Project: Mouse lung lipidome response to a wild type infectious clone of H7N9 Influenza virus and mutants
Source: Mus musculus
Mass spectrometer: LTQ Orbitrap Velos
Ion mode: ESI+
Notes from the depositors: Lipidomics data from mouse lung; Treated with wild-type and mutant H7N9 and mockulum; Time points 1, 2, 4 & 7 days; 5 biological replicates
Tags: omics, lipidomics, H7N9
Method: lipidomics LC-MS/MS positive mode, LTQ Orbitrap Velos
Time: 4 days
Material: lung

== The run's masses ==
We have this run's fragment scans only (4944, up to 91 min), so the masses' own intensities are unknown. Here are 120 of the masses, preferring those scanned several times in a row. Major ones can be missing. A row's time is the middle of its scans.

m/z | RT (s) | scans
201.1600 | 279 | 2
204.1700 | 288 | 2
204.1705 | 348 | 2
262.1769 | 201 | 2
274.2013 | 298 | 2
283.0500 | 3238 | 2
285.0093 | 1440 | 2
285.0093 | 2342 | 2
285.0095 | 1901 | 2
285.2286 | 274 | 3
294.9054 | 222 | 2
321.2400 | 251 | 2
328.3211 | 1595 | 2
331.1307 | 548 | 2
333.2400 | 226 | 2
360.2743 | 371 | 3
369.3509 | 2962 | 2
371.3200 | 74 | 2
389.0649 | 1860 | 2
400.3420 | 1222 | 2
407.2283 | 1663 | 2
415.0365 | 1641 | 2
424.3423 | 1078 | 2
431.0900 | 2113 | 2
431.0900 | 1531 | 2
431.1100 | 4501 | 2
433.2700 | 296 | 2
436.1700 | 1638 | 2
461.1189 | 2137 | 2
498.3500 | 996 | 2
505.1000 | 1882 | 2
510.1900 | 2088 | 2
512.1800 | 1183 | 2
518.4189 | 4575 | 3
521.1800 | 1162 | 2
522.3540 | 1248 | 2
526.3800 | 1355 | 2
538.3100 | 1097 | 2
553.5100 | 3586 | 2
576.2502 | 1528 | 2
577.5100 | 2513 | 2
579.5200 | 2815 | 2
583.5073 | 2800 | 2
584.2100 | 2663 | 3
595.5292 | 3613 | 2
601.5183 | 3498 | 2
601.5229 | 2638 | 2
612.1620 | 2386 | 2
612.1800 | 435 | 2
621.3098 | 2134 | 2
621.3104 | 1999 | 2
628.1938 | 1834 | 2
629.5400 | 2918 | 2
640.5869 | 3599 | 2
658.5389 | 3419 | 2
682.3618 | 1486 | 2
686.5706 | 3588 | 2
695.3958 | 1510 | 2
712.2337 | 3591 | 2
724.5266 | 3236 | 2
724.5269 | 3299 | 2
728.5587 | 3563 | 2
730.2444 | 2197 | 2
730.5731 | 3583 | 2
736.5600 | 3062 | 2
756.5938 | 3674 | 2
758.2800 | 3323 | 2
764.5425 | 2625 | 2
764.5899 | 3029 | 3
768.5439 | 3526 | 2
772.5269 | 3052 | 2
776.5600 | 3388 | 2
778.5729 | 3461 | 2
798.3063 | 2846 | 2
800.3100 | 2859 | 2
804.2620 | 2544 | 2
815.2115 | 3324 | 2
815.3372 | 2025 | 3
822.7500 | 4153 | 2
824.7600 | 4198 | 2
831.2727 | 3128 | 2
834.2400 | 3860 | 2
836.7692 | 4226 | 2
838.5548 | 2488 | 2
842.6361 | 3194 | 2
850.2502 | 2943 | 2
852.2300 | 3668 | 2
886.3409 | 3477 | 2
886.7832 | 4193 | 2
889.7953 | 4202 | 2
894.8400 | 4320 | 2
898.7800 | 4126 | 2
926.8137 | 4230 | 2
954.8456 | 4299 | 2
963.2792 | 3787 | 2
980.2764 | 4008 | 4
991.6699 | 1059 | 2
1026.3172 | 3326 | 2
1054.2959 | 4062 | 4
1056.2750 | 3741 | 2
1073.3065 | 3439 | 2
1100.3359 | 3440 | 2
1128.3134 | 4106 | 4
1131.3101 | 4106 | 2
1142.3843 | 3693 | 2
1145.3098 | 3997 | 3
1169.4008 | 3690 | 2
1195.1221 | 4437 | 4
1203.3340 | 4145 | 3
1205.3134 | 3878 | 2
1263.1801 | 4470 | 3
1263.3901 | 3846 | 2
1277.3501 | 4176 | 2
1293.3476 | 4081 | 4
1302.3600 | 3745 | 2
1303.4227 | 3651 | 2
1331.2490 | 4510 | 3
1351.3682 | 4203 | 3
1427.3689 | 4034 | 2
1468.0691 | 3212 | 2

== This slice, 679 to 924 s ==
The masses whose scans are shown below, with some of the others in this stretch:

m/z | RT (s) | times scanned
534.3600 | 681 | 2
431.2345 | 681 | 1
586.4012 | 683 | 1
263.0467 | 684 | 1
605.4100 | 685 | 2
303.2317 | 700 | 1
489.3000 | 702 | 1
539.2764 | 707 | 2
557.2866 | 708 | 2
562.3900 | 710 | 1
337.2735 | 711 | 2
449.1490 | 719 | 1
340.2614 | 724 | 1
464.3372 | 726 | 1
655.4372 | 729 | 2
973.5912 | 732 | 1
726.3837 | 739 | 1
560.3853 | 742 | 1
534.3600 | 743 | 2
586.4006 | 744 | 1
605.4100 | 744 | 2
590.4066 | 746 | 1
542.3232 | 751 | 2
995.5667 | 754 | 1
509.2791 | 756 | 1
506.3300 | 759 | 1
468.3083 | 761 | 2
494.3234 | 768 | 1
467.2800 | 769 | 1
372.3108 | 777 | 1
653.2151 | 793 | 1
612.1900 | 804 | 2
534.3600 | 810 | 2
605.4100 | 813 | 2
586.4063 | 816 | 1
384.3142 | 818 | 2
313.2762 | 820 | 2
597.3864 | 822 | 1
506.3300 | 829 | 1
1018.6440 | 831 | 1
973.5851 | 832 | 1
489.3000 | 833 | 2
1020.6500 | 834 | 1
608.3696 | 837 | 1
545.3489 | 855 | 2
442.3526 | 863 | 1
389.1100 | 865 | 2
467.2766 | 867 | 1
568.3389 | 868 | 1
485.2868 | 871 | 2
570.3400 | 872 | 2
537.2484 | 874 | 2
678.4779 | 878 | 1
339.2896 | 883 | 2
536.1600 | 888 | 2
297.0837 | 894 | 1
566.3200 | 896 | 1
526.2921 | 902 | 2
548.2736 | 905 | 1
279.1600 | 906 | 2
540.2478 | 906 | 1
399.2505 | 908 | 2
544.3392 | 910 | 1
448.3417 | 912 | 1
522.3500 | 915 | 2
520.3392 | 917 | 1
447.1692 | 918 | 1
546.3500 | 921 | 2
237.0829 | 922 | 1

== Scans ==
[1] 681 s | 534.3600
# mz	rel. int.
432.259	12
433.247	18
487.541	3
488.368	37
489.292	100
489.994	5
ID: Tentative formulas, best first: C31H52NO4S+ 0.08.

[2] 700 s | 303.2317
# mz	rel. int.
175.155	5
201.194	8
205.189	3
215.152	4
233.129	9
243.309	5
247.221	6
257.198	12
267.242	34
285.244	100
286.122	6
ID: Best ion formula, uncertain: C20H31O2+. This scan alone may not settle the call. Much of the strong signal is not assigned to this ion.

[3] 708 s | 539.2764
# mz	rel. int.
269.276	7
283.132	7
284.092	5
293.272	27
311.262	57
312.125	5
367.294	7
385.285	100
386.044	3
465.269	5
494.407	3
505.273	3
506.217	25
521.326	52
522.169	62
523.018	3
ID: Best ion formula, uncertain: C28H44O8P+. Another ion of the same compound would help confirm this.

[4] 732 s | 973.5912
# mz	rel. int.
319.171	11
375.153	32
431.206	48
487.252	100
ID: Best ion formula, uncertain: C58H87O8P2+. Another ion of the same compound would help confirm this. Confidence 0.74.
Peak assignments: 487.252 = C28H41O3P2+

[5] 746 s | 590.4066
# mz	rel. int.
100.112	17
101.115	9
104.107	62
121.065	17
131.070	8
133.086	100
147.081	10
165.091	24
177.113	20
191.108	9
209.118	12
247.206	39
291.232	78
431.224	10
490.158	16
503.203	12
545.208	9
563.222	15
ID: Tentative formulas, best first: C34H56NO7+ 0.18. Fragments with one fitting formula: 133.086 C6H13O3+, 131.070 C6H11O3+, 121.065 C8H9O+, 104.107 C5H14NO+, 100.112 C6H14N+.

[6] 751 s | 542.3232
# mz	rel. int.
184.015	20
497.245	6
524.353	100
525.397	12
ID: Best ion formula, uncertain: C28H49NO7P+. Much of the strong signal is not assigned to this ion.

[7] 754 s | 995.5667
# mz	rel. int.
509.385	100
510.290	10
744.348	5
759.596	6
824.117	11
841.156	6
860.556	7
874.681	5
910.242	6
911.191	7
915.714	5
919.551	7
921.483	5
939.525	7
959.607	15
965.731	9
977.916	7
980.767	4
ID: Best ion formula, uncertain: C58H86NaO8P2+. Another ion of the same compound would help confirm this.

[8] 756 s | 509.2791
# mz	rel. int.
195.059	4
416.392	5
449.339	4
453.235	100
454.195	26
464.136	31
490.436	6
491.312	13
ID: Composition C29H43NaO4P+; not identified further. Another ion of the same compound would help confirm this.

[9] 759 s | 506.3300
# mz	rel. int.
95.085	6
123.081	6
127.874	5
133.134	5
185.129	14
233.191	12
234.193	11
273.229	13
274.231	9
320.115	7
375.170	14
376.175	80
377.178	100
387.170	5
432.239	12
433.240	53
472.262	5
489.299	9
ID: Fragments with one fitting formula: 133.134 C6H17N2O+, 123.081 C8H11O+.

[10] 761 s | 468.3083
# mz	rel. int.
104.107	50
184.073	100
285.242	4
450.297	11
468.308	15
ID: Level 3: LPC 14:0 | C22H46NO7P | [M+H]+.
Peak assignments: 104.107 = C5H14NO+; 184.073 = C5H15NO4P+; 285.242 = C17H33O3+; 450.297 = C22H45NO6P+; 468.308 = precursor

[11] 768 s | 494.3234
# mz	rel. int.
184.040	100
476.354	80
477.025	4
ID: Best ion formula, uncertain: C24H49NO7P+.

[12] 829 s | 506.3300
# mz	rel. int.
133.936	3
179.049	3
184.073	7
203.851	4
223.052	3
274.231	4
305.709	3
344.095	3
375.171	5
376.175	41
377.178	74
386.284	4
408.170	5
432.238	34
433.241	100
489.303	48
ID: Tentative formulas, best first: C29H48NO4S+ 0.29. Neutral losses: NH3 to 489.303.

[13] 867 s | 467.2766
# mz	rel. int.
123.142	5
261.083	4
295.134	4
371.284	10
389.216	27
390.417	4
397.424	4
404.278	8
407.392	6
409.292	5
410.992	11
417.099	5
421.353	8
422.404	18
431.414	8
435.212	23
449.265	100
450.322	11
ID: Tentative formulas, best first: C22H44O8P+ 0.58. The first would be C22H43O8P as [M+H]+. Neutral losses: H2O to 449.265.

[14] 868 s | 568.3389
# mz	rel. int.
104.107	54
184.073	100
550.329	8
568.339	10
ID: lysophosphatidylcholine; LPC 22:6; C30H50NO7P; [M+H]+.
Peak assignments: 104.107 = C5H14NO+; 184.073 = C5H15NO4P+; 550.329 = C30H49NO6P+; 568.339 = precursor

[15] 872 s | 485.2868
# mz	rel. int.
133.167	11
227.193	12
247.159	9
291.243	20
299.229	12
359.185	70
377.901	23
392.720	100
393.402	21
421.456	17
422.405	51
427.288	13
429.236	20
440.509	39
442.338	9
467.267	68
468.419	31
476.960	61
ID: Best ion formula, uncertain: C27H42NaO6+. This scan alone may not settle the call. Much of the strong signal is not assigned to this ion.

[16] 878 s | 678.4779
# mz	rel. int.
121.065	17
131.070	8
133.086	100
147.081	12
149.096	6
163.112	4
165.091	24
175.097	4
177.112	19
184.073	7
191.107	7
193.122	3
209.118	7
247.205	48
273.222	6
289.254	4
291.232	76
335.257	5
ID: Tentatively CCCCCCCCCc1ccc(OCCOCCOCCOCCOCCOCCOCCOCCOCCOCCO)cc1 or a related isomer (C35H64O11, [M+NH4]+). Confidence 0.53. Likely class: Phenol ethers.
Peak assignments: 121.065 = C8H9O+; 131.070 = C6H11O3+; 133.086 = C6H13O3+; 147.081 = C10H11O+; 149.096 = C10H13O+; 163.112 = C11H15O+; 165.091 = C10H13O2+; 177.112 = C8H17O4+; 191.107 = C12H15O2+; 209.118 = C12H17O3+; 247.205 = C17H27O+; 273.222 = C19H29O+; 289.254 = C20H33O+; 291.232 = C19H31O2+; 335.257 = C21H35O3+
Structure candidates for C35H64O11 [M+NH4]+, most likely first: CCCCCCCCCc1ccc(OCCOCCOCCOCCOCCOCCOCCOCCOCCOCCO)cc1 0.18; CC(C)CC(C)CC(C)c1ccc(OCCOCCOCCOCCOCCOCCOCCOCCOCCOCCO)cc1 0.06; CCC(C)CCC(CC)c1ccc(OCCOCCOCCOCCOCCOCCOCCOCCOCCOCCO)cc1 0.06; CCCCCCC(C)(C)c1ccc(OCCOCCOCCOCCOCCOCCOCCOCCOCCOCCO)cc1 0.04; CC(C)CCCCCCc1ccc(OCCOCCOCCOCCOCCOCCOCCOCCOCCOCCO)cc1 0.03; not listed 0.63

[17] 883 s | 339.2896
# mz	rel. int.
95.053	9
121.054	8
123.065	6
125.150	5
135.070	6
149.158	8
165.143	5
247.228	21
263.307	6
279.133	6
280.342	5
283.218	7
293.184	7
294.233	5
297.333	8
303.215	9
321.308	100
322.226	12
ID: Composition C21H39O3+; not identified further. This scan alone may not settle the call. Much of the strong signal is not assigned to this ion.

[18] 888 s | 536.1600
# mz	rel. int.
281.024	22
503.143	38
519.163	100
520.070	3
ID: Likely siloxane background ion. This scan alone may not settle the call. Confidence 0.91.

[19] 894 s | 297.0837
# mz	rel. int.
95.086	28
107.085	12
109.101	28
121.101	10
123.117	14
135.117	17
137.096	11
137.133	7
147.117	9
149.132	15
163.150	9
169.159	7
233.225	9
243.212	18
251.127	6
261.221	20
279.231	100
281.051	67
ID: Fragments with one fitting formula: 107.085 C8H11+, 95.086 C7H11+.

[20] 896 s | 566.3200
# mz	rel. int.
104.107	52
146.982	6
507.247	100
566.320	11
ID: Likely the lipid LPC 20:4 (C28H50NO7P, [M+Na]+). Confidence 0.89.
Peak assignments: 104.107 = C5H14NO+; 146.982 = C2H5NaO4P+; 507.247 = C25H41NaO7P+; 566.320 = precursor

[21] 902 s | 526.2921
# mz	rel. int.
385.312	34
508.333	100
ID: Composition C27H45NO7P+; not identified further. This scan alone may not settle the call. Much of the strong signal is not assigned to this ion.

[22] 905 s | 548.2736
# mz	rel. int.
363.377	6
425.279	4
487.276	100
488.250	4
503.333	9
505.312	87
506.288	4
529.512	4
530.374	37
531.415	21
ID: Composition C27H44NNaO7P+; not identified further. This scan alone may not settle the call. Much of the strong signal is not assigned to this ion.

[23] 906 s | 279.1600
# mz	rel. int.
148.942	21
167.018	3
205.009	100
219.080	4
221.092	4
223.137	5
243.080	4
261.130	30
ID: Composition C16H23O4+; not identified further. This scan alone may not settle the call. Much of the strong signal is not assigned to this ion.

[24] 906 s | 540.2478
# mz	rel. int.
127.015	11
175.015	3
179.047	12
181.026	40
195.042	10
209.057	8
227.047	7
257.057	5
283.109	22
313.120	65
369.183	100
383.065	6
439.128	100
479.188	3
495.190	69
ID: Tentative formulas, best first: C23H44NO9P2+ 0.21. Neutral losses: C2H7N to 495.190.

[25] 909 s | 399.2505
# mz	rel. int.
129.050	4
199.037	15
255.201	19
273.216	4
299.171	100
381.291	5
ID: Composition C18H40O7P+; not identified further. This scan alone may not settle the call. Much of the strong signal is not assigned to this ion.

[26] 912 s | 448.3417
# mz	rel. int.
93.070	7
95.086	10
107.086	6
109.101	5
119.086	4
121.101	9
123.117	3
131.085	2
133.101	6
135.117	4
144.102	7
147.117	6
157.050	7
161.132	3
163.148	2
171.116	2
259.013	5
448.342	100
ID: Composition C27H46NO4+; not identified further. Confidence 1.00.
Peak assignments: 93.070 = C7H9+; 95.086 = C7H11+; 107.086 = C8H11+; 109.101 = C8H13+; 119.086 = C9H11+; 121.101 = C9H13+; 123.117 = C9H15+; 131.085 = C10H11+; 133.101 = C10H13+; 135.117 = C10H15+; 144.102 = C7H14NO2+; 147.117 = C11H15+; 157.050 = C7H9O4+; 161.132 = C12H17+; 163.148 = C12H19+; 171.116 = C13H15+; 448.342 = precursor

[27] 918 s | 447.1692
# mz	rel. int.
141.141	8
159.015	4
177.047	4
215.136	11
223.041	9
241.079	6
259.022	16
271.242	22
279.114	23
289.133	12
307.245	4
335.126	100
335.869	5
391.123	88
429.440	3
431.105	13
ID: Tentative formulas, best first: C21H27N4O5S+ 0.18.

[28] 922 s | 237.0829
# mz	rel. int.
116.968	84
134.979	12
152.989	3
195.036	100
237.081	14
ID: Likely inorganic or metal-containing ion. Confidence 0.93.

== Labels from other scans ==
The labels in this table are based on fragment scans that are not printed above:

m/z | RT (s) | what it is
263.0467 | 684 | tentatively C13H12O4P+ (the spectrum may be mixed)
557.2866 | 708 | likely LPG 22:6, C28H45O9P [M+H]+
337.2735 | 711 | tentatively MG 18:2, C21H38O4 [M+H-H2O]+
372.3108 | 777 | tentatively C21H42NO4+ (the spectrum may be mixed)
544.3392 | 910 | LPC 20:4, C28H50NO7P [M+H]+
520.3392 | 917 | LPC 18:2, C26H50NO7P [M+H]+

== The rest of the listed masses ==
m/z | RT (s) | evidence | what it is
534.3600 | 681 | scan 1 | unassigned
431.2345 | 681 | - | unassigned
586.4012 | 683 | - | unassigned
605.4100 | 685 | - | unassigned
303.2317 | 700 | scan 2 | tentatively C20H31O2+ (the spectrum may be mixed)
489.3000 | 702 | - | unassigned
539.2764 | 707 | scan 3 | tentatively C28H44O8P+
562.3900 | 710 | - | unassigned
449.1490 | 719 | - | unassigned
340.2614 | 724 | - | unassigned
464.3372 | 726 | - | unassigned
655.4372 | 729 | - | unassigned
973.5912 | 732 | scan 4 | tentatively C58H87O8P2+
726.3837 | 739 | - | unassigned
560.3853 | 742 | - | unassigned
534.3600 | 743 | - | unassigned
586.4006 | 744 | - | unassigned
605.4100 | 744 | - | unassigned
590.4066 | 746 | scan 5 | unassigned
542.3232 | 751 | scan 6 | tentatively C28H49NO7P+ (the spectrum may be mixed)
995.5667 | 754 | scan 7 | tentatively C58H86NaO8P2+
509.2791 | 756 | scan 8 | probably C29H43NaO4P+
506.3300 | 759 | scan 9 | unassigned
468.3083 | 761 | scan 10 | LPC 14:0, C22H46NO7P [M+H]+
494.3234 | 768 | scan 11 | tentatively C24H49NO7P+
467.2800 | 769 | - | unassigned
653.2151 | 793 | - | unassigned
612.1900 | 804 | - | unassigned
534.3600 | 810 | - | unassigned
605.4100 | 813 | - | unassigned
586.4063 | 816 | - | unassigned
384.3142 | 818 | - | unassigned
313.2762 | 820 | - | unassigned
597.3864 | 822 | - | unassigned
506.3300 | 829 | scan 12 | unassigned
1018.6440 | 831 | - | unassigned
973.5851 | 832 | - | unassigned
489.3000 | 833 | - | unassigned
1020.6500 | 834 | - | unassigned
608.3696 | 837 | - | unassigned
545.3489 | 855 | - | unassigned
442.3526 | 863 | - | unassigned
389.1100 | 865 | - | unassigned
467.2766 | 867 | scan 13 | unassigned
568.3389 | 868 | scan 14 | LPC 22:6, C30H50NO7P [M+H]+
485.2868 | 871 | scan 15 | tentatively C27H42NaO6+ (the spectrum may be mixed)
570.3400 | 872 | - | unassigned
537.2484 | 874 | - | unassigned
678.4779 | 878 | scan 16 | tentatively CCCCCCCCCc1ccc(OCCOCCOCCOCCOCCOCCOCCOCCOCCOCCO)cc1 or an isomer, C35H64O11 [M+NH4]+, usually a lab contaminant
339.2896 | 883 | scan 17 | probably C21H39O3+ (the spectrum may be mixed)
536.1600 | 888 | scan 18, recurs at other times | probably a siloxane background ion (perhaps background, or a peak's tail)
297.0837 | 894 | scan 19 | unassigned
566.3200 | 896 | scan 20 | likely LPC 20:4, C28H50NO7P [M+Na]+
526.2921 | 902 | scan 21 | probably C27H45NO7P+ (the spectrum may be mixed)
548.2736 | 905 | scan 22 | probably C27H44NNaO7P+ (the spectrum may be mixed)
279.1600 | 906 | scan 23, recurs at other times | probably C16H23O4+ (the spectrum may be mixed) (perhaps background, or a peak's tail)
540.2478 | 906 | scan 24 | unassigned
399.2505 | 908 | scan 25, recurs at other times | probably C18H40O7P+ (the spectrum may be mixed) (perhaps background, or a peak's tail)
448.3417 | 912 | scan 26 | C27H46NO4+
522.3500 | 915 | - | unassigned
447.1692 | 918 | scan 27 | unassigned
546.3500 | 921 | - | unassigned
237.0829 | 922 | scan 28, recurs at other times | probably an inorganic or metal-containing ion (perhaps background, or a peak's tail)